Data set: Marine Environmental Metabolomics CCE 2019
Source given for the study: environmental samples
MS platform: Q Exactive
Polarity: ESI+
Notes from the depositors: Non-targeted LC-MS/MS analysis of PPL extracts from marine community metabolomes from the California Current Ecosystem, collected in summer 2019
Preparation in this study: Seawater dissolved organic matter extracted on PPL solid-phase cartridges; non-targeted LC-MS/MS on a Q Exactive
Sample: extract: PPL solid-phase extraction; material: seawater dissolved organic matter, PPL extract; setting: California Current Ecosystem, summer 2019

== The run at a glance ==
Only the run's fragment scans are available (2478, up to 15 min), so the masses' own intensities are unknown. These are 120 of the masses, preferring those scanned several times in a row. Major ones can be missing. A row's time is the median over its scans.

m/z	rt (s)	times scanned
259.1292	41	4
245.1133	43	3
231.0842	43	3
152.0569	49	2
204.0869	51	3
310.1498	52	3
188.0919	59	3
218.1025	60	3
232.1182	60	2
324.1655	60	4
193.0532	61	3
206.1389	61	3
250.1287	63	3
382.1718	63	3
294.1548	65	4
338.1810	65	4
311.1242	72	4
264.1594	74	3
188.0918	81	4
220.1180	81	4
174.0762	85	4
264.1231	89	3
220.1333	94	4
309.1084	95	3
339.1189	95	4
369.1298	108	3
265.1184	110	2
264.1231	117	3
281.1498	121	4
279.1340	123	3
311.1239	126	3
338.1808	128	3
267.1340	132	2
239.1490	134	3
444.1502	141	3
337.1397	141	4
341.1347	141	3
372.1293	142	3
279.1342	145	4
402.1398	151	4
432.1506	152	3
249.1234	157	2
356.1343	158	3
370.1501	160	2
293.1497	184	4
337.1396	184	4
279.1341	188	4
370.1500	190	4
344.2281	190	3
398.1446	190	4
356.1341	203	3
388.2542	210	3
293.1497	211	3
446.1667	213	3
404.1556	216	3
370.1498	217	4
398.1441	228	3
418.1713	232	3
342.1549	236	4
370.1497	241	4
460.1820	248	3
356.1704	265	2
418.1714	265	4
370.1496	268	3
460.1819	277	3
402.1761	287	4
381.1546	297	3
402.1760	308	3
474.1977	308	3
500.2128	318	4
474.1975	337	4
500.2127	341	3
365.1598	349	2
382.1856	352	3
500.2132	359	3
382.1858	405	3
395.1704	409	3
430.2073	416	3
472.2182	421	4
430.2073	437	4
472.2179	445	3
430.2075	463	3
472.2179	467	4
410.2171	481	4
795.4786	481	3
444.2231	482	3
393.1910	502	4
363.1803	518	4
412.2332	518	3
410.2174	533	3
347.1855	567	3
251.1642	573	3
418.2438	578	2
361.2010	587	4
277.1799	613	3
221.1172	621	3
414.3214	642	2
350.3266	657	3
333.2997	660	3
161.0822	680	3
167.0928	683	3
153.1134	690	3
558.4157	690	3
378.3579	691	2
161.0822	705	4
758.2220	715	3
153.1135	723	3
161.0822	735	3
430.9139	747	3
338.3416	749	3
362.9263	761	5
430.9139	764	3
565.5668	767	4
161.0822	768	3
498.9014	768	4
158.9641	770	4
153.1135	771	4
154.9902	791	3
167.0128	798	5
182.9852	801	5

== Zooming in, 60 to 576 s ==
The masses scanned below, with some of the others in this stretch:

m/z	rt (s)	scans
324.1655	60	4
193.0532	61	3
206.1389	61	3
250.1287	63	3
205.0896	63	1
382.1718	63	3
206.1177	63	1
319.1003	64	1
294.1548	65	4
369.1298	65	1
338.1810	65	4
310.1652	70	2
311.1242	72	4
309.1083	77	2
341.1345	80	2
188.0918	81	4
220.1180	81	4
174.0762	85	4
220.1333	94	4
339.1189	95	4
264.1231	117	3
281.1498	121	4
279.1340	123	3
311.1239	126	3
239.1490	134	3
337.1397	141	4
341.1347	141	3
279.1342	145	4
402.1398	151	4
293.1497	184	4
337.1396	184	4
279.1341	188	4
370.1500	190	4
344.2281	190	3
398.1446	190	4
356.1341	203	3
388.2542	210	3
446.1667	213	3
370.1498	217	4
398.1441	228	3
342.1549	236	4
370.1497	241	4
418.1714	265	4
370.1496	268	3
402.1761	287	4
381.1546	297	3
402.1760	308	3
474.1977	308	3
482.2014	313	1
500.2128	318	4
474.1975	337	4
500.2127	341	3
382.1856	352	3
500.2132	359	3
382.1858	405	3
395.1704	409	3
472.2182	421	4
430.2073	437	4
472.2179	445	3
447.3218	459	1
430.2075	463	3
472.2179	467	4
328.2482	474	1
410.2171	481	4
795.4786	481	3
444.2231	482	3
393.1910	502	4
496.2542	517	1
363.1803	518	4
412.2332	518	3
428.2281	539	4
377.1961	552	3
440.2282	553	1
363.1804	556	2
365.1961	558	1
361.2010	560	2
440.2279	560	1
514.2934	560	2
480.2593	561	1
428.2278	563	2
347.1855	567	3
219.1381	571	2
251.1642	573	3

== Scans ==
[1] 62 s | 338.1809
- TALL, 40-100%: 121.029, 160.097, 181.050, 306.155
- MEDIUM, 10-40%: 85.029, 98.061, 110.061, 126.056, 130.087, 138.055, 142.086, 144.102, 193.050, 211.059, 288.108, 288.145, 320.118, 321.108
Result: Likely formula C14H27NO8 ([M+H]+, ion C14H28NO8+). Class: Organooxygen compounds.
Annotated peaks:
  85.029 = C4H5O2+
  98.061 = C5H8NO+
  110.061 = C6H8NO+
  121.029 = C7H5O2+
  126.056 = C6H8NO2+
  130.087 = C6H12NO2+
  138.055 = C7H8NO2+
  142.086 = C7H12NO2+
  144.102 = C7H14NO2+
  160.097 = C7H14NO3+
  181.050 = C9H9O4+
  288.145 = C13H22NO6+

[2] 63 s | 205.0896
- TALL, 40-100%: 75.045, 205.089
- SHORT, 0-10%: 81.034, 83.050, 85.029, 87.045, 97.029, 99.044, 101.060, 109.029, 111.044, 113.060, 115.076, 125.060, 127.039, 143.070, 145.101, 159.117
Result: Tentative formulas, best first: C9H17O3S+ 0.77. Assuming C9H17O3S+: fragment formulas: 111.044 C6H7O2+, 101.060 C5H9O2+, 75.045 C3H7O2+. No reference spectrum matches.

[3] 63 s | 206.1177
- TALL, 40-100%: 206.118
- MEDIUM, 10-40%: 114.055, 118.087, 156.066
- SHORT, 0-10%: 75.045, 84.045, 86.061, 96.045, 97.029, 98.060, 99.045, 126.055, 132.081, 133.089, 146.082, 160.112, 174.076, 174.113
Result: Best ion formula, uncertain: C12H16NO2+.
Annotated peaks:
  75.045 = C3H7O2+
  84.045 = C4H6NO+
  86.061 = C4H8NO+
  96.045 = C5H6NO+
  97.029 = C5H5O2+
  98.060 = C5H8NO+
  99.045 = C5H7O2+
  114.055 = C5H8NO2+ (loss of C7H8)
  118.087 = C5H12NO2+ (loss of C7H4)
  126.055 = C6H8NO2+ (loss of C6H8)
  132.081 = C9H10N+ (loss of C3H6O2)
  160.112 = C11H14N+ (loss of CH2O2)
  206.118 = precursor

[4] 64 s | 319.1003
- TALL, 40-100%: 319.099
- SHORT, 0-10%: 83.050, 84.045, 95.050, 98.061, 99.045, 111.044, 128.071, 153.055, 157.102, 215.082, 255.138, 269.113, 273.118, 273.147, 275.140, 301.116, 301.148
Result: Best ion formula, uncertain: C11H20NaO9+. A better scan would help confirm this.

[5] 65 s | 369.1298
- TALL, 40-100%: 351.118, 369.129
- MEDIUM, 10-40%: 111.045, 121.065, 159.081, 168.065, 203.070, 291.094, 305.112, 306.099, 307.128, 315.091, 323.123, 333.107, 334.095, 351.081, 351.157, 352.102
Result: Composition C16H21N2O8+; not identified further. A better scan would help confirm this.

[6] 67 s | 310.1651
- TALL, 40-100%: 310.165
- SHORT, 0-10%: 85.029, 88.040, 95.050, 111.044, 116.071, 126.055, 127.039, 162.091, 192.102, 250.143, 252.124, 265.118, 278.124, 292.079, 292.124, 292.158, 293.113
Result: Best ion formula, uncertain: C16H24NO5+.
Annotated peaks:
  85.029 = C4H5O2+
  88.040 = C3H6NO2+
  95.050 = C6H7O+
  111.044 = C6H7O2+
  116.071 = C5H10NO2+
  126.055 = C6H8NO2+
  127.039 = C6H7O3+
  162.091 = C10H12NO+
  192.102 = C11H14NO2+
  252.124 = C13H18NO4+ (loss of C3H6O)
  310.165 = precursor

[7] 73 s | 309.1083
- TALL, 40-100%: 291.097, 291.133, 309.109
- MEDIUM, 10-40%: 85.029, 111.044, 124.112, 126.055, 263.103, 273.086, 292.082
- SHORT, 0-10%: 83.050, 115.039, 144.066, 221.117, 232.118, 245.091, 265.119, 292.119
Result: Likely formula C14H16N2O6 ([M+H]+, ion C14H17N2O6+).
Annotated peaks:
  83.050 = C5H7O+
  85.029 = C4H5O2+
  111.044 = C6H7O2+
  115.039 = C5H7O3+
  124.112 = C8H14N+
  126.055 = C6H8NO2+
  144.066 = C6H10NO3+
  221.117 = C13H17O3+ (loss of CN2O3)
  245.091 = C10H15NO6+•
  263.103 = C13H15N2O4+ (loss of CH2O2)
  265.119 = C13H17N2O4+ (loss of CO2)
  292.082 = C14H14NO6+ (loss of NH3)
  309.109 = precursor
Chance of each structure for C14H16N2O6 [M+H]+:
  Indicaxanthin, O=C([O-])C1=CC(=CC=[N+]2CCCC2C(=O)O)CC(C(=O)O)N1: 0.13
  something else: 0.87

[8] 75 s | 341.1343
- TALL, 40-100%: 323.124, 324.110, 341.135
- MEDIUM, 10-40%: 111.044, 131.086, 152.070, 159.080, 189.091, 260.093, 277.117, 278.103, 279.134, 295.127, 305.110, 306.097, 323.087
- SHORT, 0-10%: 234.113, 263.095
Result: Composition C15H21N2O7+; not identified further.
Annotated peaks:
  111.044 = C6H7O2+
  131.086 = C10H11+
  152.070 = C8H10NO2+
  159.080 = C11H11O+
  189.091 = C12H13O2+
  234.113 = C13H16NO3+
  260.093 = C14H14NO4+
  278.103 = C14H16NO5+ (loss of CH5NO2)
  306.097 = C15H16NO6+ (loss of H2O + NH3)
  324.110 = C15H18NO7+ (loss of NH3)
  341.135 = precursor

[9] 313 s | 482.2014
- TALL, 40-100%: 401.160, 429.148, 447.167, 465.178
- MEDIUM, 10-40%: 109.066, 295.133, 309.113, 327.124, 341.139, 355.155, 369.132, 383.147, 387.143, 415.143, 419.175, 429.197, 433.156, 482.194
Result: Composition C23H32NO10+; not identified further.
Annotated peaks:
  109.066 = C7H9O+
  341.139 = C20H21O5+
  355.155 = C21H23O5+
  401.160 = C22H25O7+
  447.167 = C23H27O9+ (loss of H2O + NH3)
  465.178 = C23H29O10+ (loss of NH3)

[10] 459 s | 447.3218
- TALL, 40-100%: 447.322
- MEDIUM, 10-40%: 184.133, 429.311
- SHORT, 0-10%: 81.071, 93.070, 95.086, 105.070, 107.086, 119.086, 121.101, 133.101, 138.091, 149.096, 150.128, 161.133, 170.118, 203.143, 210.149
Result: Composition C26H43N2O4+; not identified further.
Annotated peaks:
  81.071 = C6H9+
  93.070 = C7H9+
  95.086 = C7H11+
  105.070 = C8H9+
  107.086 = C8H11+
  119.086 = C9H11+
  121.101 = C9H13+
  133.101 = C10H13+
  138.091 = C8H12NO+
  149.096 = C10H13O+
  150.128 = C10H16N+
  161.133 = C12H17+
  170.118 = C9H16NO2+
  184.133 = C10H18NO2+
  203.143 = C14H19O+
  210.149 = C12H20NO2+
  429.311 = C26H41N2O3+ (loss of H2O)
  447.322 = precursor

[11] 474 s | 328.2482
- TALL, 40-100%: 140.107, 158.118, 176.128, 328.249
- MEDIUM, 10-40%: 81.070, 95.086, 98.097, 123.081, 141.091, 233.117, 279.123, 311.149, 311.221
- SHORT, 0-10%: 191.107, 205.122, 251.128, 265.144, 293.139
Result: Composition C18H34NO4+; not identified further.
Annotated peaks:
  81.070 = C6H9+
  95.086 = C7H11+
  98.097 = C6H12N+
  123.081 = C8H11O+
  140.107 = C8H14NO+
  141.091 = C8H13O2+
  158.118 = C8H16NO2+
  176.128 = C8H18NO3+
  328.249 = precursor

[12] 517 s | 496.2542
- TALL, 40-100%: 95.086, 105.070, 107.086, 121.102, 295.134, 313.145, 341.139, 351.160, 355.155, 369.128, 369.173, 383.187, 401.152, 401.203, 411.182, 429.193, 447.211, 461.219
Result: Likely formula C25H34O9 ([M+NH4]+, ion C25H38NO9+).
Annotated peaks:
  95.086 = C7H11+
  105.070 = C8H9+
  107.086 = C8H11+
  121.102 = C9H13+
  351.160 = C22H23O4+
  383.187 = C23H27O5+
  411.182 = C24H27O6+
  429.193 = C24H29O7+
  461.219 = C25H33O8+ (loss of H2O + NH3)

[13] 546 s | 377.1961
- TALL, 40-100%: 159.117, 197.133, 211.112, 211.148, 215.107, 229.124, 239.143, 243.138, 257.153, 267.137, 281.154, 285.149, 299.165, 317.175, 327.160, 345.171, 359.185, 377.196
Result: Composition C21H29O6+; not identified further.
Annotated peaks:
  159.117 = C12H15+
  197.133 = C15H17+
  211.112 = C15H15O+
  211.148 = C16H19+
  215.107 = C14H15O2+
  229.124 = C15H17O2+
  239.143 = C17H19O+
  243.138 = C16H19O2+
  281.154 = C19H21O2+
  285.149 = C18H21O3+ (loss of C3H8O3)
  299.165 = C19H23O3+ (loss of C2H6O3)
  317.175 = C19H25O4+ (loss of C2H4O2)
  327.160 = C20H23O4+
  345.171 = C20H25O5+ (loss of CH4O)
  359.185 = C21H27O5+ (loss of H2O)
  377.196 = precursor

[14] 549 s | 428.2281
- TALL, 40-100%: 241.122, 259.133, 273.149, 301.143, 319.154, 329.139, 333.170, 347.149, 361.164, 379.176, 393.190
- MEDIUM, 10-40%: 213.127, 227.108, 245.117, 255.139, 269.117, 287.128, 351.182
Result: Likely formula C21H30O8 ([M+NH4]+, ion C21H34NO8+).
Annotated peaks:
  213.127 = C15H17O+
  227.108 = C15H15O2+
  301.143 = C18H21O4+
  319.154 = C18H23O5+
  329.139 = C19H21O5+
  333.170 = C19H25O5+
  347.149 = C19H23O6+
  351.182 = C19H27O6+ (loss of C2H7NO2)
  379.176 = C20H27O7+

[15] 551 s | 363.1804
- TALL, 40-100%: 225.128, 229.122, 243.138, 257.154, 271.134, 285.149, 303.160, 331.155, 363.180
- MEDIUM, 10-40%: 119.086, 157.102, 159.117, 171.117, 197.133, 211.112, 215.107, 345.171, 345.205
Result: Composition C20H27O6+; not identified further.
Annotated peaks:
  119.086 = C9H11+
  157.102 = C12H13+
  159.117 = C12H15+
  171.117 = C13H15+
  197.133 = C15H17+
  211.112 = C15H15O+
  215.107 = C14H15O2+
  225.128 = C16H17O+
  229.122 = C15H17O2+
  243.138 = C16H19O2+
  257.154 = C17H21O2+
  271.134 = C17H19O3+ (loss of C3H8O3)
  285.149 = C18H21O3+ (loss of C2H6O3)
  303.160 = C18H23O4+ (loss of C2H4O2)
  331.155 = C19H23O5+ (loss of CH4O)
  345.171 = C20H25O5+ (loss of H2O)
  363.180 = precursor

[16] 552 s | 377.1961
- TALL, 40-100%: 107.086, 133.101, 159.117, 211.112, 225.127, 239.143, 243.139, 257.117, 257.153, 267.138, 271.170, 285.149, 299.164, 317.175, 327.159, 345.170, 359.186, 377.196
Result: Composition C21H29O6+; not identified further.
Annotated peaks:
  107.086 = C8H11+
  133.101 = C10H13+
  159.117 = C12H15+
  211.112 = C15H15O+
  225.127 = C16H17O+
  239.143 = C17H19O+
  243.139 = C16H19O2+
  257.117 = C16H17O3+
  267.138 = C18H19O2+
  271.170 = C18H23O2+
  285.149 = C18H21O3+ (loss of C3H8O3)
  299.164 = C19H23O3+ (loss of C2H6O3)
  317.175 = C19H25O4+ (loss of C2H4O2)
  345.170 = C20H25O5+ (loss of CH4O)
  359.186 = C21H27O5+ (loss of H2O)
  377.196 = precursor

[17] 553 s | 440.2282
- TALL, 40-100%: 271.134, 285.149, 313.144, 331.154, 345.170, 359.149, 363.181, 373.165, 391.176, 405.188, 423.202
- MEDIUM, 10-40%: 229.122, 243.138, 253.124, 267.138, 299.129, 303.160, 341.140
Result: Likely formula C22H30O8 ([M+NH4]+, ion C22H34NO8+).
Annotated peaks:
  229.122 = C15H17O2+
  243.138 = C16H19O2+
  303.160 = C18H23O4+
  313.144 = C19H21O4+
  331.154 = C19H23O5+
  341.140 = C20H21O5+
  345.170 = C20H25O5+
  359.149 = C20H23O6+
  363.181 = C20H27O6+ (loss of C2H7NO2)
  373.165 = C21H25O6+
  391.176 = C21H27O7+
  423.202 = C22H31O8+ (loss of NH3)

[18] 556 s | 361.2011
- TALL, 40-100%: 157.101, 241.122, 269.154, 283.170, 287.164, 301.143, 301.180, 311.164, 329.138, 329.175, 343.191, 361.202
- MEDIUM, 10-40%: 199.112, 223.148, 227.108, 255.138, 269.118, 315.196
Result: Composition C21H29O5+; not identified further.
Annotated peaks:
  157.101 = C12H13+
  199.112 = C14H15O+
  227.108 = C15H15O2+
  241.122 = C16H17O2+
  255.138 = C17H19O2+
  269.154 = C18H21O2+ (loss of C3H8O3)
  283.170 = C19H23O2+ (loss of C2H6O3)
  287.164 = C18H23O3+ (loss of C3H6O2)
  301.180 = C19H25O3+ (loss of C2H4O2)
  311.164 = C20H23O3+
  315.196 = C20H27O3+ (loss of CH2O2)
  329.175 = C20H25O4+ (loss of CH4O)
  343.191 = C21H27O4+ (loss of H2O)
  361.202 = precursor

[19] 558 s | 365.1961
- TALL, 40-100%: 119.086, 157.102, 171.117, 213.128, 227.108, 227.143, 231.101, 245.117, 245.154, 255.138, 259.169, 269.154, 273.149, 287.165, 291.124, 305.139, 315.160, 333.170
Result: Likely formula C20H28O6 ([M+H]+, ion C20H29O6+).
Annotated peaks:
  119.086 = C9H11+
  157.102 = C12H13+
  171.117 = C13H15+
  213.128 = C15H17O+
  245.154 = C16H21O2+
  255.138 = C17H19O2+
  259.169 = C17H23O2+
  269.154 = C18H21O2+
  273.149 = C17H21O3+ (loss of C3H8O3)
  287.165 = C18H23O3+ (loss of C2H6O3)
  291.124 = C16H19O5+ (loss of C4H10O)
  305.139 = C17H21O5+ (loss of C3H8O)
  315.160 = C19H23O4+
  333.170 = C19H25O5+ (loss of CH4O)

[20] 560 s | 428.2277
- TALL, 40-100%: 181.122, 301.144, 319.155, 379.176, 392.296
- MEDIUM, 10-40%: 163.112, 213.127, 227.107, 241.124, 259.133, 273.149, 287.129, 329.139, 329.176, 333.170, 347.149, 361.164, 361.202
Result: Likely formula C21H30O8 ([M+NH4]+, ion C21H34NO8+).
Annotated peaks:
  163.112 = C11H15O+
  181.122 = C11H17O2+
  213.127 = C15H17O+
  227.107 = C15H15O2+
  301.144 = C18H21O4+
  319.155 = C18H23O5+
  329.139 = C19H21O5+
  329.176 = C20H25O4+
  333.170 = C19H25O5+
  347.149 = C19H23O6+
  379.176 = C20H27O7+

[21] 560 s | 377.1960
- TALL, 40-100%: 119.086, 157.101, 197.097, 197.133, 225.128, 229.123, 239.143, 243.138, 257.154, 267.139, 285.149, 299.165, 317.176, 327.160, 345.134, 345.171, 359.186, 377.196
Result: Composition C21H29O6+; not identified further.
Annotated peaks:
  119.086 = C9H11+
  157.101 = C12H13+
  197.097 = C14H13O+
  197.133 = C15H17+
  225.128 = C16H17O+
  229.123 = C15H17O2+
  239.143 = C17H19O+
  243.138 = C16H19O2+
  257.154 = C17H21O2+
  267.139 = C18H19O2+
  285.149 = C18H21O3+ (loss of C3H8O3)
  299.165 = C19H23O3+ (loss of C2H6O3)
  317.176 = C19H25O4+ (loss of C2H4O2)
  327.160 = C20H23O4+
  345.171 = C20H25O5+ (loss of CH4O)
  359.186 = C21H27O5+ (loss of H2O)
  377.196 = precursor

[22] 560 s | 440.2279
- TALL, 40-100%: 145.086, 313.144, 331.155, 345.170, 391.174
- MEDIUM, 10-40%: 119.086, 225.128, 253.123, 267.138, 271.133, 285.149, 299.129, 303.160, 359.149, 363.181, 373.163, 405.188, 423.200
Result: Likely formula C22H30O8 ([M+NH4]+, ion C22H34NO8+).
Annotated peaks:
  119.086 = C9H11+
  145.086 = C7H13O3+
  225.128 = C16H17O+
  303.160 = C18H23O4+
  313.144 = C19H21O4+
  331.155 = C19H23O5+
  345.170 = C20H25O5+
  359.149 = C20H23O6+
  363.181 = C20H27O6+ (loss of C2H7NO2)

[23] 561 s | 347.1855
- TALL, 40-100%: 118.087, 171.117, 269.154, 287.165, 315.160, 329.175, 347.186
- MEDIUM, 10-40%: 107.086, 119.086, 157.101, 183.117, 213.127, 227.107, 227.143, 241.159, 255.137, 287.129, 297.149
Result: Composition C20H27O5+; not identified further.
Annotated peaks:
  107.086 = C8H11+
  119.086 = C9H11+
  157.101 = C12H13+
  171.117 = C13H15+
  183.117 = C14H15+
  213.127 = C15H17O+
  227.107 = C15H15O2+
  227.143 = C16H19O+
  241.159 = C17H21O+
  269.154 = C18H21O2+ (loss of C2H6O3)
  287.129 = C17H19O4+ (loss of C3H8O)
  287.165 = C18H23O3+ (loss of C2H4O2)
  297.149 = C19H21O3+
  315.160 = C19H23O4+ (loss of CH4O)
  329.175 = C20H25O4+ (loss of H2O)
  347.186 = precursor

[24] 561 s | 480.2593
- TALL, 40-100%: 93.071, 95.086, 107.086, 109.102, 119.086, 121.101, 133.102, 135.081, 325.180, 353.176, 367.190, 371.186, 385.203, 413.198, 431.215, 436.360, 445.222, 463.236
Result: Likely formula C25H34O8 ([M+NH4]+, ion C25H38NO8+).
Annotated peaks:
  93.071 = C7H9+
  95.086 = C7H11+
  107.086 = C8H11+
  109.102 = C8H13+
  119.086 = C9H11+
  121.101 = C9H13+
  133.102 = C10H13+
  135.081 = C9H11O+
  353.176 = C22H25O4+
  371.186 = C22H27O5+
  385.203 = C23H29O5+
  413.198 = C24H29O6+

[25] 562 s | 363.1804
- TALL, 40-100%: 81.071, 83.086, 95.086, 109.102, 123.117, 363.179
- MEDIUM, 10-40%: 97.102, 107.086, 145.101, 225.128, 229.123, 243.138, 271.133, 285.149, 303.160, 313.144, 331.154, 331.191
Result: Composition C20H27O6+; not identified further.
Annotated peaks:
  81.071 = C6H9+
  83.086 = C6H11+
  95.086 = C7H11+
  97.102 = C7H13+
  107.086 = C8H11+
  109.102 = C8H13+
  123.117 = C9H15+
  145.101 = C11H13+
  225.128 = C16H17O+
  229.123 = C15H17O2+
  243.138 = C16H19O2+
  271.133 = C17H19O3+ (loss of C3H8O3)
  285.149 = C18H21O3+ (loss of C2H6O3)
  303.160 = C18H23O4+ (loss of C2H4O2)
  313.144 = C19H21O4+
  331.154 = C19H23O5+ (loss of CH4O)
  363.179 = precursor

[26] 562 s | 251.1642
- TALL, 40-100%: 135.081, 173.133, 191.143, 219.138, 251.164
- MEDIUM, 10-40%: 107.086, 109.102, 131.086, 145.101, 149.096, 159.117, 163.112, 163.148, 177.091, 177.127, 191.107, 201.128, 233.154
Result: Likely formula C15H22O3 ([M+H]+, ion C15H23O3+).
Annotated peaks:
  107.086 = C8H11+
  109.102 = C8H13+
  131.086 = C10H11+
  135.081 = C9H11O+
  145.101 = C11H13+
  149.096 = C10H13O+
  159.117 = C12H15+ (loss of C3H8O3)
  163.112 = C11H15O+ (loss of C4H8O2)
  163.148 = C12H19+ (loss of C3H4O3)
  173.133 = C13H17+ (loss of C2H6O3)
  177.091 = C11H13O2+ (loss of C4H10O)
  177.127 = C12H17O+ (loss of C3H6O2)
  191.107 = C12H15O2+ (loss of C3H8O)
  191.143 = C13H19O+ (loss of C2H4O2)
  201.128 = C14H17O+
  219.138 = C14H19O2+ (loss of CH4O)
  233.154 = C15H21O2+ (loss of H2O)
  251.164 = precursor

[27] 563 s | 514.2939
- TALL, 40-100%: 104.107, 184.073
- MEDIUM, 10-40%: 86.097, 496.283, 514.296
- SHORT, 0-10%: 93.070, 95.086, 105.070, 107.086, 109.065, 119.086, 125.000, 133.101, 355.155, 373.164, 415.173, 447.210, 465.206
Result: LPC 18:5, C26H44NO7P, [M+H]+; lysophosphatidylcholine by its class-specific fragments.
Annotated peaks:
  86.097 = C5H12N+
  104.107 = C5H14NO+
  125.000 = C2H6O4P+
  184.073 = C5H15NO4P+
  496.283 = C26H43NO6P+ (loss of H2O)
  514.296 = precursor

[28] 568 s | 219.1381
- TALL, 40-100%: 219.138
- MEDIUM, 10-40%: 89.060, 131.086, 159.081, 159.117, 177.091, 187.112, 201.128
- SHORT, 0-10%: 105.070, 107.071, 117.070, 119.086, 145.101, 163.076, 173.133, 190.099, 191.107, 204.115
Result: Composition C14H19O2+; not identified further.
Annotated peaks:
  105.070 = C8H9+
  117.070 = C9H9+
  119.086 = C9H11+
  131.086 = C10H11+ (loss of C4H8O2)
  145.101 = C11H13+ (loss of C3H6O2)
  159.081 = C11H11O+ (loss of C3H8O)
  159.117 = C12H15+ (loss of C2H4O2)
  163.076 = C10H11O2+ (loss of C4H8)
  173.133 = C13H17+ (loss of CH2O2)
  177.091 = C11H13O2+ (loss of C3H6)
  187.112 = C13H15O+ (loss of CH4O)
  190.099 = C12H14O2+•
  191.107 = C12H15O2+ (loss of C2H4)
  201.128 = C14H17O+ (loss of H2O)
  204.115 = C13H16O2+•
  219.138 = precursor

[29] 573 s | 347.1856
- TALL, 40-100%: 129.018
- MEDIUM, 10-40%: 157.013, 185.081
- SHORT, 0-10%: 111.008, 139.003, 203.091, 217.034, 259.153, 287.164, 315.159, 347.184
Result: Best ion formula, uncertain: C20H27O5+.
Annotated peaks:
  111.008 = C5H3O3+
  129.018 = C5H5O4+
  157.013 = C6H5O5+
  185.081 = C9H13O4+
  347.184 = precursor

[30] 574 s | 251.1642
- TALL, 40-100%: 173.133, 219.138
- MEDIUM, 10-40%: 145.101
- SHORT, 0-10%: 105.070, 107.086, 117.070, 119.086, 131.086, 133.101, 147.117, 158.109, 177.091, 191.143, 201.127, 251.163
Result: Likely formula C15H22O3 ([M+H]+, ion C15H23O3+).
Annotated peaks:
  131.086 = C10H11+
  145.101 = C11H13+
  173.133 = C13H17+ (loss of C2H6O3)
  191.143 = C13H19O+ (loss of C2H4O2)
  219.138 = C14H19O2+ (loss of CH4O)
  251.163 = precursor
Chance of each structure for C15H22O3 [M+H]+:
  C=C1C2CCC(C)(C)C1CCC(=O)C2C(=O)OC: 0.06
  3-(2-adamantyl)-2-(methoxymethyl)prop-2-enoic acid, COCC(=CC1C2CC3CC(C2)CC1C3)C(=O)O: 0.04
  something else: 0.90

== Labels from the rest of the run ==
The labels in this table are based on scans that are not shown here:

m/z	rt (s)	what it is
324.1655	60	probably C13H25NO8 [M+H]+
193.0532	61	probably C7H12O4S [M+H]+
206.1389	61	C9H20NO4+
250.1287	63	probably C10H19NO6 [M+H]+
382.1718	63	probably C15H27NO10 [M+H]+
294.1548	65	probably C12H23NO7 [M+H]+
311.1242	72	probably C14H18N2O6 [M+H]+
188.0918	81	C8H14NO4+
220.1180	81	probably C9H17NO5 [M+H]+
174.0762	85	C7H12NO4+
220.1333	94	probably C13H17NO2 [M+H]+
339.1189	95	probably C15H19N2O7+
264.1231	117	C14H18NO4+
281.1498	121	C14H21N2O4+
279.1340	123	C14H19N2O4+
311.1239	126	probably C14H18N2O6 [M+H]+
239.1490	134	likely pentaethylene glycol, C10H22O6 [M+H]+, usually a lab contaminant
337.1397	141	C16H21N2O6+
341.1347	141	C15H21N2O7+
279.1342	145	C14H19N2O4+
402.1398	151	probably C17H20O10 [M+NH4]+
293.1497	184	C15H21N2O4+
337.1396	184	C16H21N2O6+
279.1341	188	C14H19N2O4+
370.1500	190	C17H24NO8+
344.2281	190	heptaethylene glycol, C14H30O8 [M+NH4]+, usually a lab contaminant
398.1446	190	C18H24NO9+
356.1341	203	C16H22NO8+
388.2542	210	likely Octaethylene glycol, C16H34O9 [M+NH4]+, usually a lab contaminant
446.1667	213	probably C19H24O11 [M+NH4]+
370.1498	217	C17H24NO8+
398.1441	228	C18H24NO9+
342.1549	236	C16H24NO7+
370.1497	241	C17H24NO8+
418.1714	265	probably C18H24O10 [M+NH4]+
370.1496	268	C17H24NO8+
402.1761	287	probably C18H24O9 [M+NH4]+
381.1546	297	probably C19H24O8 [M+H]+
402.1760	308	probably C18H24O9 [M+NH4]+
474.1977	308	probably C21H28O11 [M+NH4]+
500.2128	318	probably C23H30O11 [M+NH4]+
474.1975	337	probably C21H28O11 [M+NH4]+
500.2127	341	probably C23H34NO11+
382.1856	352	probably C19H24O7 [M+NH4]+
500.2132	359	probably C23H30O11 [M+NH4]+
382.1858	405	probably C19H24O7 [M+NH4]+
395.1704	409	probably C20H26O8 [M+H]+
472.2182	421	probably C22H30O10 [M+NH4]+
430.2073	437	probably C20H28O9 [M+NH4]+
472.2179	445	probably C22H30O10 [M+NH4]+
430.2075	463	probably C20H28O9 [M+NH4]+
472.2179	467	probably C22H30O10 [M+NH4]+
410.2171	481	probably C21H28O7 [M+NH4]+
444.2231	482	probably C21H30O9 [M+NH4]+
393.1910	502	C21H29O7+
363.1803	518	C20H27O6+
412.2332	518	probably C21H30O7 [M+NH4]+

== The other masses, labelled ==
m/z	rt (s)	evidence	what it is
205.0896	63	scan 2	no label
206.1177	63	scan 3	tentatively C12H16NO2+
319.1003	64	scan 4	tentatively C11H20NaO9+
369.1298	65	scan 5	probably C16H21N2O8+
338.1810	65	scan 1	probably C14H27NO8 [M+H]+
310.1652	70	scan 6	tentatively C16H24NO5+
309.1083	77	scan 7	probably C14H16N2O6 [M+H]+
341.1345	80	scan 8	C15H21N2O7+
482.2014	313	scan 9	C23H32NO10+
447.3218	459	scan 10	C26H43N2O4+
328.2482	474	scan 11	C18H34NO4+
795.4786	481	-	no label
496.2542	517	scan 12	probably C25H34O9 [M+NH4]+
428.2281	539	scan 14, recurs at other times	probably C21H30O8 [M+NH4]+ (perhaps background, or a peak's tail)
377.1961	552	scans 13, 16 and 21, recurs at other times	C21H29O6+ (perhaps background, or a peak's tail)
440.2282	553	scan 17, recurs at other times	probably C22H30O8 [M+NH4]+ (perhaps background, or a peak's tail)
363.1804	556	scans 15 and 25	C20H27O6+
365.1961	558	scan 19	probably C20H28O6 [M+H]+
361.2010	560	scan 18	C21H29O5+
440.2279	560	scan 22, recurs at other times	probably C22H30O8 [M+NH4]+ (perhaps background, or a peak's tail)
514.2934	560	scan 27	LPC 18:5, C26H44NO7P [M+H]+
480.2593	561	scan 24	probably C25H34O8 [M+NH4]+
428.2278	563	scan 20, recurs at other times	probably C21H30O8 [M+NH4]+ (perhaps background, or a peak's tail)
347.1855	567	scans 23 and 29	C20H27O5+
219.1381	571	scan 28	C14H19O2+
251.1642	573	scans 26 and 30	probably C15H22O3 [M+H]+